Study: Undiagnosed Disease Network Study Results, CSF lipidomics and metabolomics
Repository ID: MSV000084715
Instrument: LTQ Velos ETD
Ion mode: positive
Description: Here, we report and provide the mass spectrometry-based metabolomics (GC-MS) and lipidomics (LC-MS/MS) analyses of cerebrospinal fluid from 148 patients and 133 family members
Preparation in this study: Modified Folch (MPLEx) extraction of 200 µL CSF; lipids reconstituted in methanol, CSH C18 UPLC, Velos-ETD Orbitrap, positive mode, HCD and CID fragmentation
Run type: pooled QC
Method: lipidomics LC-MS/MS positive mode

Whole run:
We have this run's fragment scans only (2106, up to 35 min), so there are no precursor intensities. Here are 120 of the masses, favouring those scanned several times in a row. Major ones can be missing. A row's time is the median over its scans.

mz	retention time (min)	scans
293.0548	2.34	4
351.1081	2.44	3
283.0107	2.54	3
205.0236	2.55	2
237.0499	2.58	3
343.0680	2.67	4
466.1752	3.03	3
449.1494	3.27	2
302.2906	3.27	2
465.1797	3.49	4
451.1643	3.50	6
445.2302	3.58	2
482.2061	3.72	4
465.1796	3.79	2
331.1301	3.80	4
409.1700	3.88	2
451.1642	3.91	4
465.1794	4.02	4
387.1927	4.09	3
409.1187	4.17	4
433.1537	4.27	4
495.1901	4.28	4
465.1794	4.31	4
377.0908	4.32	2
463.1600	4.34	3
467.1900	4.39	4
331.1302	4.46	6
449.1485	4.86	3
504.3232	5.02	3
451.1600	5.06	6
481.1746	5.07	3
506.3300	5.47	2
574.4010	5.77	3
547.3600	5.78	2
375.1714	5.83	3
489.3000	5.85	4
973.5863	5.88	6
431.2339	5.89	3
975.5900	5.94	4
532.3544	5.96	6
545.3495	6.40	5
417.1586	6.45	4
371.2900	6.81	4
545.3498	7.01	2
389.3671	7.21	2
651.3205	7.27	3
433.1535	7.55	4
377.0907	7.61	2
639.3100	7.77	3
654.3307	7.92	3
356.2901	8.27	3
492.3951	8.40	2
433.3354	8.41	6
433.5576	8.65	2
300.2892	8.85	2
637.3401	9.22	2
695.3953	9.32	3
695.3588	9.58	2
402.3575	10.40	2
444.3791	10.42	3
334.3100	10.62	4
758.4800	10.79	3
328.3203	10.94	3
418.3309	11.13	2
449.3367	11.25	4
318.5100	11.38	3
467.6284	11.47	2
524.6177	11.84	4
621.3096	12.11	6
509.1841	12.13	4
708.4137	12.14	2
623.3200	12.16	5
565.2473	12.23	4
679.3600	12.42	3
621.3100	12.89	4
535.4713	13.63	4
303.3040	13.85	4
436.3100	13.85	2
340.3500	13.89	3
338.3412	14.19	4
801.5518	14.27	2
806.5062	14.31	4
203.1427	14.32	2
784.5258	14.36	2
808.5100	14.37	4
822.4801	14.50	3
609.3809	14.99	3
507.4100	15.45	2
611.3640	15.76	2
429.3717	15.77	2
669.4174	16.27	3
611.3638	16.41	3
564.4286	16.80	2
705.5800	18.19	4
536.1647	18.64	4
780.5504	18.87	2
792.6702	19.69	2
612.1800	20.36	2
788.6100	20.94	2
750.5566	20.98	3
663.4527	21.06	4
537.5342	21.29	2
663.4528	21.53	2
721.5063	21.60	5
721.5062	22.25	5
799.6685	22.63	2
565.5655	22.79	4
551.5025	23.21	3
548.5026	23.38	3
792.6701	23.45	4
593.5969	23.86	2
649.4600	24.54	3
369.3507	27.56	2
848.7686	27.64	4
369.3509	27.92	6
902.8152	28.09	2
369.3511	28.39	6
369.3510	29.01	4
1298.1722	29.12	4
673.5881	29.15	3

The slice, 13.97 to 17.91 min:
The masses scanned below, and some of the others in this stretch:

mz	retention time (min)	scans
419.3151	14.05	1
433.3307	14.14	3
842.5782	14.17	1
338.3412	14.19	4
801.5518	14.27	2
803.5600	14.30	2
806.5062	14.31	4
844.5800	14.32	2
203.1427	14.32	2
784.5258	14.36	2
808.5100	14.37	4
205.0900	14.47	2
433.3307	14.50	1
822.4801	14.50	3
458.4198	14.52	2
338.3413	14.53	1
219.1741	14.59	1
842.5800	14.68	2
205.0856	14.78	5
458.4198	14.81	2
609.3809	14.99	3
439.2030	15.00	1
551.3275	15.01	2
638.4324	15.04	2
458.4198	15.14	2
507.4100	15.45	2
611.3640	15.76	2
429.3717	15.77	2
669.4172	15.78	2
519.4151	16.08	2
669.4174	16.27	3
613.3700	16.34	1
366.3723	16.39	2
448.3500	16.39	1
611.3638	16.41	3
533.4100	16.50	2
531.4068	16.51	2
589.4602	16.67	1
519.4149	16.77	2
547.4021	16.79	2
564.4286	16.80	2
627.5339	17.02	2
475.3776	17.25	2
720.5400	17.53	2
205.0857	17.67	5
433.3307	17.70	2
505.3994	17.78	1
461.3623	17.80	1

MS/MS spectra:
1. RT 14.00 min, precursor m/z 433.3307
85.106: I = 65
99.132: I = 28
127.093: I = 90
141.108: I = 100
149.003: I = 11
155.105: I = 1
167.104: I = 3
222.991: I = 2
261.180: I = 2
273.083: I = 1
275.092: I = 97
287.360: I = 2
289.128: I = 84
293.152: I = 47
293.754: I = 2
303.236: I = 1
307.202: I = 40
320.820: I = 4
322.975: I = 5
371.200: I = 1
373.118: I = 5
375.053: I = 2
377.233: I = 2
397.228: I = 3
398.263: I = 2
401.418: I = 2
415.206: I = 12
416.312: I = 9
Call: Best ion formula, uncertain: C27H45O4+. This scan alone may not settle the call. Much of the strong signal is not assigned to this ion.

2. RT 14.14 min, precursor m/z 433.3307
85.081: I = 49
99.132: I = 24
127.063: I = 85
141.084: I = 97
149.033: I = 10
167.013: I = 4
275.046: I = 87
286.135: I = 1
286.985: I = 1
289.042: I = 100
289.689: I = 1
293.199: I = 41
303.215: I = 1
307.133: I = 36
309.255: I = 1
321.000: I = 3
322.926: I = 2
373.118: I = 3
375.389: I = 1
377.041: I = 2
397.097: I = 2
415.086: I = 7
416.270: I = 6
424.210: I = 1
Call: Best ion formula, uncertain: C27H45O4+. This scan alone may not settle the call. Much of the strong signal is not assigned to this ion.

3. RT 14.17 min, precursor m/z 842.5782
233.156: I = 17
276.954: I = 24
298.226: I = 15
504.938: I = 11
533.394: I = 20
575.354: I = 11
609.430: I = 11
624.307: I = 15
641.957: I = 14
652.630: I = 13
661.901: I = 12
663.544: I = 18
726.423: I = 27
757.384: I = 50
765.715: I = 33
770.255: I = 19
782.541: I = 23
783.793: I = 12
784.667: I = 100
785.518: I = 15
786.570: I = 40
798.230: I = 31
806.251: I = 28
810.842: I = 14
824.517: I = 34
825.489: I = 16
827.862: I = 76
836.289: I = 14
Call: Best ion formula, uncertain: C50H76N5O6+. This ion alone may not settle the call. Much of the strong signal is not assigned to this ion.

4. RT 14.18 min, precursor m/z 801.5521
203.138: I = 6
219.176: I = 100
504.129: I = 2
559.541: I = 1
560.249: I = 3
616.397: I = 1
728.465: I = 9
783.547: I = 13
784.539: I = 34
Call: Best ion formula, uncertain: C48H73N4O6+. This scan alone may not settle the call.

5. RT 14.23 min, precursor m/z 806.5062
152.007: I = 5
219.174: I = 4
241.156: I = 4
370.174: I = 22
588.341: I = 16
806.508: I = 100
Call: Tentatively CC(C)Cc1cc(Cn2c(=O)n(Cc3cc(CC(C)C)c(O)c(C(C)(C)C)c3)c(=O)n(Cc3cc(CC(C)C)c(O)c(C(C)(C)C)c3)c2=O)cc(C(C)(C)C)c1O or a related isomer (C48H69N3O6, [M+Na]+). Confidence 0.51. Class: Benzene and substituted derivatives.
Peak assignments: m/z 152.007 C3H3N3NaO3+ | m/z 219.174 C15H23O+ | m/z 241.156 C15H22NaO+ | m/z 370.174 C18H25N3NaO4+ | m/z 806.508 C48H69N3NaO6+ precursor

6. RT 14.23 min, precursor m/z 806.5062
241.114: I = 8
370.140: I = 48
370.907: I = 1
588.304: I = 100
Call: Likely formula C48H69N3O6 ([M+Na]+, ion C48H69N3NaO6+). Confidence 0.75. Class: Benzene and substituted derivatives. This scan alone may not settle the call.

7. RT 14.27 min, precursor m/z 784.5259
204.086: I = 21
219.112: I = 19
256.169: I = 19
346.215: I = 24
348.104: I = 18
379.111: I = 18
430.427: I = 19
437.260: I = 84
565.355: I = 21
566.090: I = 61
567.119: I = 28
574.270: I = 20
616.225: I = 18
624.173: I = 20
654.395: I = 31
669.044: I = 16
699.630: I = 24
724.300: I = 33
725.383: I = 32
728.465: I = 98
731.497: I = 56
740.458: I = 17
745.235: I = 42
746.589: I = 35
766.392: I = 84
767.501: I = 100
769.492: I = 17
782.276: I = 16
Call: Comes out with scan 5, and the two masses fit one molecule, C48H69N3O6, as [M+Na]+ there and [M+H]+ here. The ion is then C48H70N3O6+.

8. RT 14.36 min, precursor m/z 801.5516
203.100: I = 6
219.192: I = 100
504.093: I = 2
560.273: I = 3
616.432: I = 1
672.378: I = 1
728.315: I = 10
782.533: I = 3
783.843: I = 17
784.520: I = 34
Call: Comes out with scan 5, and the two masses fit one molecule, C48H69N3O6, as [M+Na]+ there and [M+NH4]+ here. The ion is then C48H73N4O6+.

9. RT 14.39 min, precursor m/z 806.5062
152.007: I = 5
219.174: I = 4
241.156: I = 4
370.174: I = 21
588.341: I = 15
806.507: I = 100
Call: Tentatively CC(C)Cc1cc(Cn2c(=O)n(Cc3cc(CC(C)C)c(O)c(C(C)(C)C)c3)c(=O)n(Cc3cc(CC(C)C)c(O)c(C(C)(C)C)c3)c2=O)cc(C(C)(C)C)c1O or a related isomer (C48H69N3O6, [M+Na]+). Confidence 0.51. Class: Benzene and substituted derivatives.
Peak assignments: m/z 152.007 C3H3N3NaO3+ | m/z 219.174 C15H23O+ | m/z 241.156 C15H22NaO+ | m/z 370.174 C18H25N3NaO4+ | m/z 806.507 C48H69N3NaO6+ precursor

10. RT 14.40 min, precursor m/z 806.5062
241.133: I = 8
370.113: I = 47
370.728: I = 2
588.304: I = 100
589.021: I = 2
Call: Likely formula C48H69N3O6 ([M+Na]+, ion C48H69N3NaO6+). Confidence 0.75. Class: Benzene and substituted derivatives. This scan alone may not settle the call.
Peak assignments: m/z 241.133 C15H17N2O+ | m/z 370.113 C17H19N2NaO6+•

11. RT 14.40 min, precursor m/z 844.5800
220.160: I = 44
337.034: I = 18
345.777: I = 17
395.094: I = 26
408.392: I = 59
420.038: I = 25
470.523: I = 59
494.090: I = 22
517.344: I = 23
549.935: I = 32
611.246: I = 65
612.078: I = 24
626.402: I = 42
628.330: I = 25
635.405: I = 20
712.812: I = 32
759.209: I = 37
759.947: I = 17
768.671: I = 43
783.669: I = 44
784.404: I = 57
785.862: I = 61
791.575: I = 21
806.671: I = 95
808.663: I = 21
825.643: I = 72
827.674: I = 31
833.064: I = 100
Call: Best ion formula, uncertain: C49H83NO8P+. This scan alone may not settle the call. Much of the strong signal is not assigned to this ion.

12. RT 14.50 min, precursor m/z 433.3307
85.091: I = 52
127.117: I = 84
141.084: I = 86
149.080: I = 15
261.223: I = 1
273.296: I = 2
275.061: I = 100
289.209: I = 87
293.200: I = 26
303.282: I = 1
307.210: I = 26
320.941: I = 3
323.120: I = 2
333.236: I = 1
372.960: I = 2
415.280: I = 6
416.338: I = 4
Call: Best ion formula, uncertain: C27H45O4+. This scan alone may not settle the call. Much of the strong signal is not assigned to this ion.

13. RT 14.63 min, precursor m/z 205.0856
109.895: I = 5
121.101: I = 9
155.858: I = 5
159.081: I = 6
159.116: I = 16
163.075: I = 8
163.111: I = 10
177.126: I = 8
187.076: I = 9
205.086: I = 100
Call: Best ion formula, uncertain: C12H13O3+. This scan alone may not settle the call.

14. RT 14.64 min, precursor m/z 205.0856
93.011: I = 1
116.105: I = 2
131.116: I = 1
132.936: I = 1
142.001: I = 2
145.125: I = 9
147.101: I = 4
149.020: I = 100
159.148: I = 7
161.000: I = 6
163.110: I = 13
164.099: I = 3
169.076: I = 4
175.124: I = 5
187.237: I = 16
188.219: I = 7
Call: Best ion formula, uncertain: C12H13O3+. Much of the strong signal is not assigned to this ion.

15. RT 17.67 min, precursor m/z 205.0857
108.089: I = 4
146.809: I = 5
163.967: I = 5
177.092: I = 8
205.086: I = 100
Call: Best ion formula, uncertain: C12H13O3+. This scan alone may not settle the call.

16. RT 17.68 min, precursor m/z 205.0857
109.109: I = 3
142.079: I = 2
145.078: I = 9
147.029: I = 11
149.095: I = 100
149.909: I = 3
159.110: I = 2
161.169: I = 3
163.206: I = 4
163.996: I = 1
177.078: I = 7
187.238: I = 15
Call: Best ion formula, uncertain: C12H13O3+. This scan alone may not settle the call.

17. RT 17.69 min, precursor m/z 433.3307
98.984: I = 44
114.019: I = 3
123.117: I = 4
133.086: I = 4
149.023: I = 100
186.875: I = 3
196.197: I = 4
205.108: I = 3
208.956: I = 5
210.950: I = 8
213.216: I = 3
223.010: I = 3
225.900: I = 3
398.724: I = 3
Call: Best ion formula, uncertain: C27H45O4+. Confidence 0.58.
Peak assignments: m/z 149.023 C8H5O3+
Structure candidates for C27H44O4 [M+H]+, most likely first: 2-O-decyl 1-O-nonyl benzene-1,2-dicarboxylate, CCCCCCCCCCOC(=O)c1ccccc1C(=O)OCCCCCCCCC (16%) | not listed (84%)

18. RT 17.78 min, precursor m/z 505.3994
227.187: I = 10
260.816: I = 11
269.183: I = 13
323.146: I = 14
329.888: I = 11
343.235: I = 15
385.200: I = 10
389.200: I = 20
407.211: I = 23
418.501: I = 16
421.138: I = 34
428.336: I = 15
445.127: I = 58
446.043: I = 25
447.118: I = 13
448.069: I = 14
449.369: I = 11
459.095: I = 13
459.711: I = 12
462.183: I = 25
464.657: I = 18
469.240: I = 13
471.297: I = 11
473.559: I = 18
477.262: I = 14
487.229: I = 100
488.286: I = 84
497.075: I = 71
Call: Best ion formula, uncertain: C30H53N2O4+. This scan alone may not settle the call. Much of the strong signal is not assigned to this ion.

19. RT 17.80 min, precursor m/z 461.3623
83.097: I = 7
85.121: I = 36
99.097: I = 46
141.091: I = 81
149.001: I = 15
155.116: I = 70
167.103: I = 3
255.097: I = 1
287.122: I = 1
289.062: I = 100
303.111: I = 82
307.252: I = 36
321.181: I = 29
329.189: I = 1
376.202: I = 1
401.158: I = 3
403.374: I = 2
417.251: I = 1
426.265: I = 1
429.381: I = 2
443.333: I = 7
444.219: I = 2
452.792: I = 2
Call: Best ion formula, uncertain: C29H49O4+. This scan alone may not settle the call. Much of the strong signal is not assigned to this ion.

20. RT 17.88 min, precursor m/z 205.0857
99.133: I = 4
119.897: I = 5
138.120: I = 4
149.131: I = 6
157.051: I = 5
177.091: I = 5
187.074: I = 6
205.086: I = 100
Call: Best ion formula, uncertain: C12H13O3+.

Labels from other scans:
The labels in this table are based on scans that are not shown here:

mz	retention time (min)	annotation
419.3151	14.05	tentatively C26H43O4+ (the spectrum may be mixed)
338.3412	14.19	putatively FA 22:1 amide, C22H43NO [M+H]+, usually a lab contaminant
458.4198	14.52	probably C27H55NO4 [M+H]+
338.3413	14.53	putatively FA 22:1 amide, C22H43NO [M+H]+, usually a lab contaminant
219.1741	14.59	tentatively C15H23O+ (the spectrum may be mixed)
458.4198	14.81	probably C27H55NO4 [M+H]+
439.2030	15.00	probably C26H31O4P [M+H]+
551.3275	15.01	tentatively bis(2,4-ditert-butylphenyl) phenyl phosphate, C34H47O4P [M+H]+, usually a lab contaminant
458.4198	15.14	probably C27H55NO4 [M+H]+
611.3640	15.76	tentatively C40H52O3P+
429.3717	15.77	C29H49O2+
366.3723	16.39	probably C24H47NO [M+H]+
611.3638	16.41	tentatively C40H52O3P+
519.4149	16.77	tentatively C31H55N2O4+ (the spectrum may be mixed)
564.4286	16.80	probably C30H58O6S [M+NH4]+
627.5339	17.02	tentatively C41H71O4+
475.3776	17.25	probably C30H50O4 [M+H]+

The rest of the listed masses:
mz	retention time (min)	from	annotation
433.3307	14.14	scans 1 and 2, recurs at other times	tentatively C27H45O4+ (the spectrum may be mixed) (perhaps background, or a peak's tail)
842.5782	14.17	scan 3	tentatively C50H76N5O6+ (the spectrum may be mixed)
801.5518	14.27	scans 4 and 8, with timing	probably [M+NH4]+ of the molecule that gives 806.5062 (C48H69N3O6), usually a lab contaminant
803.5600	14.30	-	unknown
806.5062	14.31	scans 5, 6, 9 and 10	tentatively CC(C)Cc1cc(Cn2c(=O)n(Cc3cc(CC(C)C)c(O)c(C(C)(C)C)c3)c(=O)n(Cc3cc(CC(C)C)c(O)c(C(C)(C)C)c3)c2=O)cc(C(C)(C)C)c1O or an isomer, C48H69N3O6 [M+Na]+, usually a lab contaminant
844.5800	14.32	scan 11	tentatively C49H83NO8P+ (the spectrum may be mixed)
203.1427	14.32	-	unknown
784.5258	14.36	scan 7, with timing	probably [M+H]+ of the molecule that gives 806.5062 (C48H69N3O6), usually a lab contaminant
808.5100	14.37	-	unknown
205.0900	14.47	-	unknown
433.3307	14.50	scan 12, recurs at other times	tentatively C27H45O4+ (the spectrum may be mixed) (perhaps background, or a peak's tail)
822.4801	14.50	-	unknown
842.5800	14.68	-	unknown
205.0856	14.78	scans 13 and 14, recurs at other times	tentatively C12H13O3+ (perhaps background, or a peak's tail)
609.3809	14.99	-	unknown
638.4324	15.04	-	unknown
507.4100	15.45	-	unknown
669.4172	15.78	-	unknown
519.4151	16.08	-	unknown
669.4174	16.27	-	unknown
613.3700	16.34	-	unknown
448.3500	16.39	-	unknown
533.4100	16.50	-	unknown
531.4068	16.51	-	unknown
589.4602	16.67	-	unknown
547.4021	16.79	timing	probably [M+H]+ of the molecule that gives 564.4286 (C30H58O6S)
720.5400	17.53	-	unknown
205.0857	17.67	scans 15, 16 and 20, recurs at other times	tentatively C12H13O3+ (perhaps background, or a peak's tail)
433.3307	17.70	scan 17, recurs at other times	tentatively C27H45O4+ (perhaps background, or a peak's tail)
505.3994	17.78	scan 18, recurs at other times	tentatively C30H53N2O4+ (the spectrum may be mixed) (perhaps background, or a peak's tail)
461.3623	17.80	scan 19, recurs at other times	tentatively C29H49O4+ (the spectrum may be mixed) (perhaps background, or a peak's tail)

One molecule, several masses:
- At 14.31 min, 3 masses probably come from one molecule, tentatively CC(C)Cc1cc(Cn2c(=O)n(Cc3cc(CC(C)C)c(O)c(C(C)(C)C)c3)c(=O)n(Cc3cc(CC(C)C)c(O)c(C(C)(C)C)c3)c2=O)cc(C(C)(C)C)c1O or an isomer (C48H69N3O6), usually a lab contaminant: 806.5062 [M+Na]+, 784.5258 [M+H]+ and 801.5518 [M+NH4]+.
- At 16.80 min, 2 masses probably come from one molecule, C30H58O6S: 564.4286 [M+NH4]+ and 547.4021 [M+H]+.